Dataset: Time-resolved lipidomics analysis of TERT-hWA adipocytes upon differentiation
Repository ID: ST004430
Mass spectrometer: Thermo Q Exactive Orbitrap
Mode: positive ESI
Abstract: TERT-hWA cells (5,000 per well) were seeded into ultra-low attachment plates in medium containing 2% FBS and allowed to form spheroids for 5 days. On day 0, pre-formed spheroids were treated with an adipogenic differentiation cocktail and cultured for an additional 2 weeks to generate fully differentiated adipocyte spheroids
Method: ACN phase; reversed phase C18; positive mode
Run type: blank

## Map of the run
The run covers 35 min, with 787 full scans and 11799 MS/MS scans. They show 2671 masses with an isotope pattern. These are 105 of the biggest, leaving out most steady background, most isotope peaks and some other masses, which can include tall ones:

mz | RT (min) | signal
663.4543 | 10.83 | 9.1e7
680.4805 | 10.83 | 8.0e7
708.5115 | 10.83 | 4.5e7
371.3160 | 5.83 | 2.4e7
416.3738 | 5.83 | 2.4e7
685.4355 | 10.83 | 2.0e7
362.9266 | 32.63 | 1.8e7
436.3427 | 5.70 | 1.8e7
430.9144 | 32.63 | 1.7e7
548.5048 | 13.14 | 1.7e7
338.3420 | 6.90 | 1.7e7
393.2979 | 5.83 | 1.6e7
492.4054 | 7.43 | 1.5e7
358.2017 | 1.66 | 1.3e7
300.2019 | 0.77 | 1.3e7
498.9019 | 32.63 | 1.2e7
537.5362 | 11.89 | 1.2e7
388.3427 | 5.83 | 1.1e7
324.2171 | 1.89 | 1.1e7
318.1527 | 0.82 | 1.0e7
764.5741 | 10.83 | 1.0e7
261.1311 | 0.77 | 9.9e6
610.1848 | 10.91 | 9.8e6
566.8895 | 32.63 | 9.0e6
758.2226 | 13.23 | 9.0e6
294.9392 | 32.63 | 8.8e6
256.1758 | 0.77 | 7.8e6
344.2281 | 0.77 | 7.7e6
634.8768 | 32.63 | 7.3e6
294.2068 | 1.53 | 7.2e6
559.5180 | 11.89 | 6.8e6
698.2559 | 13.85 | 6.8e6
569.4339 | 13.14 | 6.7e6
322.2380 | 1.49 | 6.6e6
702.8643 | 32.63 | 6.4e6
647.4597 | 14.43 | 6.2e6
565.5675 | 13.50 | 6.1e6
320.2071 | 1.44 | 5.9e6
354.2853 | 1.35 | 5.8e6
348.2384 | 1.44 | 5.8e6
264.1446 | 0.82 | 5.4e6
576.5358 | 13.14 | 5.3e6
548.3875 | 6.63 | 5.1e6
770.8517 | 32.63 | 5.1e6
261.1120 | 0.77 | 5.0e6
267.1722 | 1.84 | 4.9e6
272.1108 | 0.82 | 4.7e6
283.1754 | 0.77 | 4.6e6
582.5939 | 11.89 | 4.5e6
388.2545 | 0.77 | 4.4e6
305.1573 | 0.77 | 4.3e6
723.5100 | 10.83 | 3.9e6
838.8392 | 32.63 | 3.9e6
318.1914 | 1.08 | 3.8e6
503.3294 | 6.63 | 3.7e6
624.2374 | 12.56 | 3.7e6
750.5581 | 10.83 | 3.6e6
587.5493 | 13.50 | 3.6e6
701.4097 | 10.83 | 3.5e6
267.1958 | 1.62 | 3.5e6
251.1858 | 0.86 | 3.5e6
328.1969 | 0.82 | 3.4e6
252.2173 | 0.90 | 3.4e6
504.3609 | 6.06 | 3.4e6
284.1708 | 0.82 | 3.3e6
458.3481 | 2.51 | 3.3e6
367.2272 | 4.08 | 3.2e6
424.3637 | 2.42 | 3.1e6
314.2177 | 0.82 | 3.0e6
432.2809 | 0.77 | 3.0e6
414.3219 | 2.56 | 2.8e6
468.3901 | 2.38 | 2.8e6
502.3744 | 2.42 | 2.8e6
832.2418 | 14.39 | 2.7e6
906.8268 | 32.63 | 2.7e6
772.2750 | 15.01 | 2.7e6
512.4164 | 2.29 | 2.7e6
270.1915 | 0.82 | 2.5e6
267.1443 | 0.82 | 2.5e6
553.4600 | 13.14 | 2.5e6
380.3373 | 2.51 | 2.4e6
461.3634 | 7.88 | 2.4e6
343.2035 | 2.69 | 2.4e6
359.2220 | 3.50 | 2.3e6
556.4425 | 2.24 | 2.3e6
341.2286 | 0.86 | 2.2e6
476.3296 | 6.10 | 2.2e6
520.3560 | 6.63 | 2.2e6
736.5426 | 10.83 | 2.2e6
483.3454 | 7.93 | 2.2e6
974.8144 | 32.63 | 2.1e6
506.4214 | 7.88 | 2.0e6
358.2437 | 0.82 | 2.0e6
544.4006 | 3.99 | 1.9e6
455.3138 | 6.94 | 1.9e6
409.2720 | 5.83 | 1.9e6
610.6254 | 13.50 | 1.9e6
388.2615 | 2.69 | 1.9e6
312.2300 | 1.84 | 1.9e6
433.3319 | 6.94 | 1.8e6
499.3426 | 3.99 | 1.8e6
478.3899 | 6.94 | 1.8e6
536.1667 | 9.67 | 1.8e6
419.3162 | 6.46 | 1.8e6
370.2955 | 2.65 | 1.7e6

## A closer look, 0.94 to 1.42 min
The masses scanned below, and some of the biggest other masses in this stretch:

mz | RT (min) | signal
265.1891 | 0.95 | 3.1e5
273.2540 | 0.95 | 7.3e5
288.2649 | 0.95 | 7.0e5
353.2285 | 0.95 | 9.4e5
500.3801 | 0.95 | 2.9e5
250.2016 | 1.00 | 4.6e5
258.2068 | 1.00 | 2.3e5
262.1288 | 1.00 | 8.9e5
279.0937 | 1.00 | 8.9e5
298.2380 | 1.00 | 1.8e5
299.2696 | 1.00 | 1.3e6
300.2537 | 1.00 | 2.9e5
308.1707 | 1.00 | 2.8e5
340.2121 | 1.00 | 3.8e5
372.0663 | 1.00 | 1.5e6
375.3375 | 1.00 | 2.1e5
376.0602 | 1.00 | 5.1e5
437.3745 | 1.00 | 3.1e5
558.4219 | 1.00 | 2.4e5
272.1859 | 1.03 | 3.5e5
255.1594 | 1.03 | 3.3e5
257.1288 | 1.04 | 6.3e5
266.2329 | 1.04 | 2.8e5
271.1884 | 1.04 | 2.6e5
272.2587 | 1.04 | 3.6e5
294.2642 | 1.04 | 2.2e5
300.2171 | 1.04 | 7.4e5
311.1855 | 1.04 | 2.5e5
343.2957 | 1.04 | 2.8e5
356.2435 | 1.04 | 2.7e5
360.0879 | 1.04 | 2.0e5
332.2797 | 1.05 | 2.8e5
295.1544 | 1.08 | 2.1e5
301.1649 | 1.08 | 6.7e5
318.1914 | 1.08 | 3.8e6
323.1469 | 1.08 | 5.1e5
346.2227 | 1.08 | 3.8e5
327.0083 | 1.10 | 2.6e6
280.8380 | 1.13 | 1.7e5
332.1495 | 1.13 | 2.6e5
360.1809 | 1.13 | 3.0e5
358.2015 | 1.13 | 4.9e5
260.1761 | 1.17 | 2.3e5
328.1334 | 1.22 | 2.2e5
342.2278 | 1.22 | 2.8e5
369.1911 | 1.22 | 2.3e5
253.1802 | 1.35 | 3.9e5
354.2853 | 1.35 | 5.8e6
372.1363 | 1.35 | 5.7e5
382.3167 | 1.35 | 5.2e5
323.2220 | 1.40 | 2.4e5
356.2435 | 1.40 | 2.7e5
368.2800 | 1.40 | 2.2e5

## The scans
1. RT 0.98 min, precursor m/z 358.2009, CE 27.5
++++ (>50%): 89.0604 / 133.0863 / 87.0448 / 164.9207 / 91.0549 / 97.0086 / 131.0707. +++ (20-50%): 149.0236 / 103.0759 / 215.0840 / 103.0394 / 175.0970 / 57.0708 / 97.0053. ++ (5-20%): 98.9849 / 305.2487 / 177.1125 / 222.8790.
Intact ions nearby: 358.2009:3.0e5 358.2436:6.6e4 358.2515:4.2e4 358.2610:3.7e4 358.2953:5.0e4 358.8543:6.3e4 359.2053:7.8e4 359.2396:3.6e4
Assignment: Tentative composition C21H28NO4+. A better scan would help confirm this.
Peak assignments: 57.0708 C4H9+; 87.0448 C4H7O2+; 91.0549 C7H7+; 103.0394 C4H7O3+; 103.0759 C5H11O2+; 131.0707 C6H11O3+; 149.0236 C8H5O3+; 175.0970 C8H15O4+

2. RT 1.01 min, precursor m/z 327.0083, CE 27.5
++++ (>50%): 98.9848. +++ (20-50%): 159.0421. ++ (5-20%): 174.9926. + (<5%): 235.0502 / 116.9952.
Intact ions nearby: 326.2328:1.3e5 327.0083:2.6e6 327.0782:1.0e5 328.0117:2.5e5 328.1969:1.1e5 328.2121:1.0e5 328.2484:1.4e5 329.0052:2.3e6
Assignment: Tentative composition C9H19Cl3O4P+.

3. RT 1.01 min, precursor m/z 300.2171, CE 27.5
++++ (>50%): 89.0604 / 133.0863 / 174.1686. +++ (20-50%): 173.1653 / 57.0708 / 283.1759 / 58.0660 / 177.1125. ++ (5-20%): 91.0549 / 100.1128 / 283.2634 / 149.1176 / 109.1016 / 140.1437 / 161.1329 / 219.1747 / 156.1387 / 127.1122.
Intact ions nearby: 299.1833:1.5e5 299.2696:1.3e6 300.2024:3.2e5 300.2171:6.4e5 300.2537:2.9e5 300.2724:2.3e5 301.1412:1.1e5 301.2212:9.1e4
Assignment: Composition C16H30NO4+; not identified further. A better scan would help confirm this. The spectrum may be mixed.
Peak assignments: 57.0708 C4H9+; 91.0549 C7H7+; 109.1016 C8H13+; 127.1122 C8H15O+; 149.1176 C7H17O3+; 156.1387 C9H18NO+; 161.1329 C12H17+; 219.1747 C15H23O+

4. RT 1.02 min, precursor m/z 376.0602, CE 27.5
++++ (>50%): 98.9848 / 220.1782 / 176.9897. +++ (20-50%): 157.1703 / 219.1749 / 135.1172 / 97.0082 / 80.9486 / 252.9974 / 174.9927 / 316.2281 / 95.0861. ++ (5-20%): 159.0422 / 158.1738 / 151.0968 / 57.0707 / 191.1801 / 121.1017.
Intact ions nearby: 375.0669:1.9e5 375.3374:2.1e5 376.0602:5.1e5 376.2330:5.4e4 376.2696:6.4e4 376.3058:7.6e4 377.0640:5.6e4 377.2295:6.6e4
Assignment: Small ions: 157.1703 C9H21N2+, 151.0968 C6H15O4+, 135.1172 C10H15+, 121.1017 C9H13+, 95.0861 C7H11+.

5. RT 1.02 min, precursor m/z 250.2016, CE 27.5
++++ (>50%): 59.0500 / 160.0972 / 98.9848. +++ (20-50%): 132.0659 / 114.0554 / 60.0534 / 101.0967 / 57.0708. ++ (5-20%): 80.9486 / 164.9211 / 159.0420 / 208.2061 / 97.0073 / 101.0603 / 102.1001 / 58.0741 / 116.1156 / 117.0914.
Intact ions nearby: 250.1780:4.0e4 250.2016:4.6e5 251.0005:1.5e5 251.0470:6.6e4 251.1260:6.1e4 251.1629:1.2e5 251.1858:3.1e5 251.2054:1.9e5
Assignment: Small ions: 117.0914 C6H13O2+, 101.0967 C6H13O+.

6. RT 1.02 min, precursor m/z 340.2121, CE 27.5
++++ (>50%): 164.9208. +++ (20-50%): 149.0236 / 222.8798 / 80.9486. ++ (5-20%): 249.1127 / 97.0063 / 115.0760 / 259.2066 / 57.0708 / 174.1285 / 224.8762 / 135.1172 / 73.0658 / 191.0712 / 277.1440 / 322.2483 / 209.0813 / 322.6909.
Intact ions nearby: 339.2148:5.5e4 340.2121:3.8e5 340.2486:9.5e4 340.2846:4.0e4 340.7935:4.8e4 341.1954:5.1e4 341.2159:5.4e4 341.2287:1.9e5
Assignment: Small ions: 174.1285 C12H16N+, 135.1172 C10H15+, 115.0760 C6H11O2+.

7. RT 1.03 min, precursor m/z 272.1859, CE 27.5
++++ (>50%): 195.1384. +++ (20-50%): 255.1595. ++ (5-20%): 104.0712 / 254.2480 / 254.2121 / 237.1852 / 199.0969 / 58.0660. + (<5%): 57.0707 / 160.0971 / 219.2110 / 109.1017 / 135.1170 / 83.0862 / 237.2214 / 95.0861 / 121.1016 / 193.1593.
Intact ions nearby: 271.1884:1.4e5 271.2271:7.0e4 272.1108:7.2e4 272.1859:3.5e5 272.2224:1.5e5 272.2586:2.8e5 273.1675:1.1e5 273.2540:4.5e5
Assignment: Likely formula C14H22O4 ([M+NH4]+, ion C14H26NO4+). The spectrum may be mixed.
Peak assignments: 57.0707 C4H9+; 160.0971 C7H14NO3+; 195.1384 C12H19O2+ (loss of C2H7NO2); 199.0969 C10H15O4+ (loss of C4H11N); 255.1595 C14H23O4+ (loss of NH3)

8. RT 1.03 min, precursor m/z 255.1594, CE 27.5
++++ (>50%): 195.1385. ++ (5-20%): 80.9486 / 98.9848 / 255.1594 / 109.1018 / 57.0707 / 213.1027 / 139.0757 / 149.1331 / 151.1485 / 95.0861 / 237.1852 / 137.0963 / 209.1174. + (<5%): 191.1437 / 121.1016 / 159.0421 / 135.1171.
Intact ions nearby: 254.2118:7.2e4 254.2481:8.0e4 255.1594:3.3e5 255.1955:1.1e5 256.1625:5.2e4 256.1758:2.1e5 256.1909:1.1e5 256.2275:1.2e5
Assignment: Likely formula C14H22O4 ([M+H]+, ion C14H23O4+). The spectrum may be mixed.
Peak assignments: 57.0707 C4H9+; 95.0861 C7H11+; 109.1018 C8H13+; 121.1016 C9H13+; 135.1171 C10H15+; 137.0963 C9H13O+; 139.0757 C8H11O2+; 149.1331 C11H17+; 151.1485 C11H19+; 191.1437 C13H19O+ (loss of CH2O2 + H2O); 195.1385 C12H19O2+ (loss of C2H4O2); 209.1174 C12H17O3+ (loss of C2H6O); 255.1594 precursor

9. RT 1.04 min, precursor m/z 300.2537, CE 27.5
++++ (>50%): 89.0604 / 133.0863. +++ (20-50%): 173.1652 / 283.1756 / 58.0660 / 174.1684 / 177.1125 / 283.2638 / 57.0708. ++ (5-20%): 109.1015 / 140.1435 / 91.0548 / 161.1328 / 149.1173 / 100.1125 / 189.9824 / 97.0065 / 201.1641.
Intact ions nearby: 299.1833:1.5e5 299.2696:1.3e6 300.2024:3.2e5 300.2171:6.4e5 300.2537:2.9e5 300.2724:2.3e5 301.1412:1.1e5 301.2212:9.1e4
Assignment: Tentative composition C17H34NO3+. The spectrum may be mixed.
Peak assignments: 57.0708 C4H9+; 58.0660 C3H8N+; 91.0548 C7H7+; 100.1125 C6H14N+; 109.1015 C8H13+; 140.1435 C9H18N+; 149.1173 C7H17O3+; 161.1328 C12H17+; 201.1641 C15H21+

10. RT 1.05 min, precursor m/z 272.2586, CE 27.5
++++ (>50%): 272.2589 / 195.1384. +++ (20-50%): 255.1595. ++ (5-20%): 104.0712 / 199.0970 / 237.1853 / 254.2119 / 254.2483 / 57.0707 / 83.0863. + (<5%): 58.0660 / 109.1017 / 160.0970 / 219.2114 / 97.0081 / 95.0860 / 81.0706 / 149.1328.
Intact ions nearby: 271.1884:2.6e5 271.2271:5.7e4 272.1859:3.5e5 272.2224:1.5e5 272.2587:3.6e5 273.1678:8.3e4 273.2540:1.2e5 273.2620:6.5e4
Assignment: Tentative composition C16H34NO2+. The spectrum may be mixed.

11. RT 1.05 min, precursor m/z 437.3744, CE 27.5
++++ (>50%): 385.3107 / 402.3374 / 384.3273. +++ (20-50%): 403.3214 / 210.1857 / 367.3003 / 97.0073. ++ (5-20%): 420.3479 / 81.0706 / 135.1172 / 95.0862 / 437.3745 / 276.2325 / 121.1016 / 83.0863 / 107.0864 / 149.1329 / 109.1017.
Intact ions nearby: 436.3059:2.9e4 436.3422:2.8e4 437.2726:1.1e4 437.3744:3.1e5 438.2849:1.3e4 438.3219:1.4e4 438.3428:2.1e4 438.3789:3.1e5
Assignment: Losses from the precursor: NH3 to 420.3479, H2O + NH3 to 402.3374. Small ions: 149.1329 C11H17+, 135.1172 C10H15+, 121.1016 C9H13+, 109.1017 C8H13+, 95.0862 C7H11+.

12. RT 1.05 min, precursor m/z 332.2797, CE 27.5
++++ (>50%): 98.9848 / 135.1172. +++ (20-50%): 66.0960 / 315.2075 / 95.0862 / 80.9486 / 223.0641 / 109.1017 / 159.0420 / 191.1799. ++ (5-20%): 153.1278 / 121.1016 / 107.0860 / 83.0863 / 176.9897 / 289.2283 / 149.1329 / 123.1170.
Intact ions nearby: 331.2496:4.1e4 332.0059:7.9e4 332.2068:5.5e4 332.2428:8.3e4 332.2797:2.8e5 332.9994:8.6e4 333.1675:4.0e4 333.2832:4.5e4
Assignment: Small ions: 123.1170 C9H15+, 121.1016 C9H13+, 109.1017 C8H13+, 107.0860 C8H11+, 95.0862 C7H11+. The spectrum may be mixed.

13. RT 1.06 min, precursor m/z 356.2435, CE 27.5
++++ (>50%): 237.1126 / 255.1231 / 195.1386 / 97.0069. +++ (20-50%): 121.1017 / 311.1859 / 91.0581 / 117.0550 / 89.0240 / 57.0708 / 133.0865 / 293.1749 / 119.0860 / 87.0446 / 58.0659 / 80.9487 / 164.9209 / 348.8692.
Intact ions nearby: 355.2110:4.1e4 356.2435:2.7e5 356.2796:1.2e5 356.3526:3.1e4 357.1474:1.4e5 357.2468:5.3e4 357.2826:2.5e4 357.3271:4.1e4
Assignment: Tentative composition C19H34NO5+.
Peak assignments: 57.0708 C4H9+; 58.0659 C3H8N+; 87.0446 C4H7O2+; 89.0240 C3H5O3+; 117.0550 C5H9O3+; 119.0860 C9H11+; 121.1017 C9H13+; 195.1386 C12H19O2+; 255.1231 C13H19O5+; 293.1749 C17H25O4+; 311.1859 C17H27O5+ (loss of C2H7N)

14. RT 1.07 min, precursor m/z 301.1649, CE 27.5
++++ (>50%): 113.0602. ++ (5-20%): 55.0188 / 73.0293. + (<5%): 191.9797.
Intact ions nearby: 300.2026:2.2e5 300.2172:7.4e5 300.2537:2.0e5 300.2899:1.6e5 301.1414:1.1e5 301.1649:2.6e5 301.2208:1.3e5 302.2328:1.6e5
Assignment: Tentative composition C15H25O6+. The spectrum may be mixed.
Peak assignments: 55.0188 C3H3O+; 73.0293 C3H5O2+; 113.0602 C6H9O2+

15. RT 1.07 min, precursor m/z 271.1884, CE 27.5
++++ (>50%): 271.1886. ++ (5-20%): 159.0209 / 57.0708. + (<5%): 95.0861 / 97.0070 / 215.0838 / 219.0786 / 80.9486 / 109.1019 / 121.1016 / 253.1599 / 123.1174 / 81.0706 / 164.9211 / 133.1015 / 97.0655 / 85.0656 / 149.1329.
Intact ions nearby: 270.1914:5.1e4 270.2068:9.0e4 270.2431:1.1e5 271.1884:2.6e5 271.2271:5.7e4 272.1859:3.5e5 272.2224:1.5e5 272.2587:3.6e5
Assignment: Likely formula C13H28O4 ([M+Na]+, ion C13H28NaO4+). Class: Organooxygen compounds. This ion alone may not settle the call.
Peak assignments: 57.0708 C4H9+; 81.0706 C6H9+; 85.0656 C5H9O+; 95.0861 C7H11+; 97.0655 C6H9O+; 109.1019 C8H13+; 121.1016 C9H13+; 123.1174 C9H15+; 133.1015 C10H13+; 149.1329 C11H17+; 271.1886 precursor

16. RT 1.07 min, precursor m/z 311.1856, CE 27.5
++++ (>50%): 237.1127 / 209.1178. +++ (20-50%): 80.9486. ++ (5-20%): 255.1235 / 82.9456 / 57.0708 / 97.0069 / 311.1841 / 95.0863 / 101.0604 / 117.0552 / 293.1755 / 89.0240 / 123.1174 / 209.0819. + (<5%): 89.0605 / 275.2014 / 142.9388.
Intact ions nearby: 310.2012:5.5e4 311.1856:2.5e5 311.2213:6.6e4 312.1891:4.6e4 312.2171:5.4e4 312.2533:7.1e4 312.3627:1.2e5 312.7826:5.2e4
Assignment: Tentative composition C17H27O5+. A better scan would help confirm this.
Peak assignments: 57.0708 C4H9+; 89.0240 C3H5O3+; 95.0863 C7H11+; 101.0604 C5H9O2+; 117.0552 C5H9O3+; 123.1174 C9H15+; 209.0819 C11H13O4+; 209.1178 C12H17O3+; 237.1127 C13H17O4+ (loss of C4H10O); 255.1235 C13H19O5+ (loss of C4H8); 293.1755 C17H25O4+ (loss of H2O); 311.1841 precursor

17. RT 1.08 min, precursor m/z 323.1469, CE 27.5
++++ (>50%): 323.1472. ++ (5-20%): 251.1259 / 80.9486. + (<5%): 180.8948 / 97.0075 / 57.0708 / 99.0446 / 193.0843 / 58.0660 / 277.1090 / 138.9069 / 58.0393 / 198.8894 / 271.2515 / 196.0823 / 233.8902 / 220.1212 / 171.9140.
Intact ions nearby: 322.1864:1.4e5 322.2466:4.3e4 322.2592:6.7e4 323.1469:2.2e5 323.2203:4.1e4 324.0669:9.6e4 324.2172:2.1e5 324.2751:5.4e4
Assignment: Comes out with scan 14, and together they fit one molecule, C15H24O6, as [M+H]+ there and [M+Na]+ here. So this ion is probably C15H24NaO6+.

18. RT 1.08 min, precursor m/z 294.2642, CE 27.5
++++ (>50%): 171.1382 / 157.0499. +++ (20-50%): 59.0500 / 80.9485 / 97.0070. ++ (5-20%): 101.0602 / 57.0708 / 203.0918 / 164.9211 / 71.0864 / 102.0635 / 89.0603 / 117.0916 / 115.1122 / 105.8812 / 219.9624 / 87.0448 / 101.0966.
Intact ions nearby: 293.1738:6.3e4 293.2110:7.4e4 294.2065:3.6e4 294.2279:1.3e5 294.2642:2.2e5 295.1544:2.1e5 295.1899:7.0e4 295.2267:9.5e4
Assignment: Tentative composition C15H36NO4+. The call may need more than this one scan. The spectrum may be mixed.

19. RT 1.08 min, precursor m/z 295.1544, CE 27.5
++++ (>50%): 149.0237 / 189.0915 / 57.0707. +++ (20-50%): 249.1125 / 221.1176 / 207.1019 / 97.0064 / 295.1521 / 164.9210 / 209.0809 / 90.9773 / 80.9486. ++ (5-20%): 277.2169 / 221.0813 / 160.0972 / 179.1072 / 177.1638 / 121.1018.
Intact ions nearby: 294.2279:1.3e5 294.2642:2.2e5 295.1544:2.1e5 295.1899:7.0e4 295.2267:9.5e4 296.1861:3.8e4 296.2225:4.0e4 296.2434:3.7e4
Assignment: Tentative composition C16H23O5+. The call may need more than this one scan. The spectrum may be mixed.
Peak assignments: 57.0707 C4H9+; 121.1018 C9H13+; 149.0237 C8H5O3+; 177.1638 C13H21+; 179.1072 C11H15O2+; 189.0915 C12H13O2+; 207.1019 C12H15O3+ (loss of C4H8O2); 209.0809 C11H13O4+ (loss of C5H10O); 221.0813 C12H13O4+ (loss of C4H10O); 221.1176 C13H17O3+ (loss of C3H6O2); 249.1125 C14H17O4+ (loss of C2H6O); 295.1521 precursor

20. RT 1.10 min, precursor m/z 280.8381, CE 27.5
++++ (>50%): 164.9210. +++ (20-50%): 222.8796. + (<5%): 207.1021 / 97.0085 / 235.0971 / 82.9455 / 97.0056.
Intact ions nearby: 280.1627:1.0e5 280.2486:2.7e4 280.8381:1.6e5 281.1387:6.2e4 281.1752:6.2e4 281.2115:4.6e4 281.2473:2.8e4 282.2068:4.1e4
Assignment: Likely inorganic or metal-containing ion. The spectrum may be mixed.

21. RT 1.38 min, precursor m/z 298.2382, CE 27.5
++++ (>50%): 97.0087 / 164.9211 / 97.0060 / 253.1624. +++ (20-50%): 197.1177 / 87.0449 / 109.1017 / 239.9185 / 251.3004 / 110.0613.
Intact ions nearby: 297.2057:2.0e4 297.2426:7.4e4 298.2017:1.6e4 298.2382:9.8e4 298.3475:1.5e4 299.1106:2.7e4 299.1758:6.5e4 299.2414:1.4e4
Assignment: Tentative composition C17H32NO3+. A better scan would help confirm this.

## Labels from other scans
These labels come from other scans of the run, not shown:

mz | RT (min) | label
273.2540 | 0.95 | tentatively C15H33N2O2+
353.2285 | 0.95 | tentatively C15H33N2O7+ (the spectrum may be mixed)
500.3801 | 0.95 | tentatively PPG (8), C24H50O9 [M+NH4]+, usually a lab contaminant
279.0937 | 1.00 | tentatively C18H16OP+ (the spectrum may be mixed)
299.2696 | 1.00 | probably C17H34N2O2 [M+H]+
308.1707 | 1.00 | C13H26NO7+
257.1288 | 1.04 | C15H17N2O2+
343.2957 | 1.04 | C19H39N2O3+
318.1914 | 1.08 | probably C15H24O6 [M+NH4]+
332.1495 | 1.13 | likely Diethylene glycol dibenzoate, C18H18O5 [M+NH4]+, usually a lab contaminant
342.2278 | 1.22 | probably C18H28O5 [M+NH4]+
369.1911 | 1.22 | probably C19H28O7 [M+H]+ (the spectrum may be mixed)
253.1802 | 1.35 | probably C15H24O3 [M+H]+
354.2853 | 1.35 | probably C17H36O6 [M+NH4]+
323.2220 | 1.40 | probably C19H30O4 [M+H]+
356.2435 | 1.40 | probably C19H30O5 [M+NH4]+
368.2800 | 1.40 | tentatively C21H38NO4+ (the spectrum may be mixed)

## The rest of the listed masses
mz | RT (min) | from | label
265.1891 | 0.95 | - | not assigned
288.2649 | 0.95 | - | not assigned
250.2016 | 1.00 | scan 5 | not assigned
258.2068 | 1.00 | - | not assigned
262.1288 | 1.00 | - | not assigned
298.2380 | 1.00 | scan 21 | tentatively C17H32NO3+
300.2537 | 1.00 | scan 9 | tentatively C17H34NO3+ (the spectrum may be mixed)
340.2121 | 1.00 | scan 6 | not assigned
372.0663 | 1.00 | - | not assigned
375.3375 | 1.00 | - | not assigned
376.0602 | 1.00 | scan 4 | not assigned
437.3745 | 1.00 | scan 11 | not assigned
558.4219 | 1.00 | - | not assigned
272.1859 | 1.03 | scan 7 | probably C14H22O4 [M+NH4]+ (the spectrum may be mixed)
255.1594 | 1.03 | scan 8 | probably C14H22O4 [M+H]+ (the spectrum may be mixed)
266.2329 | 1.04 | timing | probably [M+NH4]+ of the molecule that gives 271.1884 (C13H28O4)
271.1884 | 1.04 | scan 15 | probably C13H28O4 [M+Na]+
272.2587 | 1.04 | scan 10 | tentatively C16H34NO2+ (the spectrum may be mixed)
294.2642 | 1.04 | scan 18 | tentatively C15H36NO4+ (the spectrum may be mixed)
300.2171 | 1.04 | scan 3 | probably C16H30NO4+ (the spectrum may be mixed)
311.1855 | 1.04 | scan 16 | tentatively C17H27O5+
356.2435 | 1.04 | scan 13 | tentatively C19H34NO5+
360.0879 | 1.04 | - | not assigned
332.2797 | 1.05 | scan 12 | not assigned
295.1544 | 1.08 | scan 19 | tentatively C16H23O5+ (the spectrum may be mixed)
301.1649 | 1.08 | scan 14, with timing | probably [M+H]+ of the molecule that gives 318.1914 (C15H24O6)
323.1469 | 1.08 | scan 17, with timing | probably [M+Na]+ of the molecule that gives 318.1914 (C15H24O6)
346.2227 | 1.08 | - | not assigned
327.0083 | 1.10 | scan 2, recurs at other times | tentatively C9H19Cl3O4P+ (perhaps background, or a peak's tail)
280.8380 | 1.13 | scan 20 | probably an inorganic or metal-containing ion
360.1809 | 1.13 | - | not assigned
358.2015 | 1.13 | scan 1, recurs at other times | tentatively C21H28NO4+ (perhaps background, or a peak's tail)
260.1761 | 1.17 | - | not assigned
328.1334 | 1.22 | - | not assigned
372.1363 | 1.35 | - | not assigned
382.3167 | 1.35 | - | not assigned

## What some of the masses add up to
- At 1.04 min, 2 masses probably come from one molecule, C13H28O4: 271.1884 [M+Na]+ and 266.2329 [M+NH4]+.
- At 1.08 min, 3 masses probably come from one molecule, C15H24O6: 318.1914 [M+NH4]+, 301.1649 [M+H]+ and 323.1469 [M+Na]+.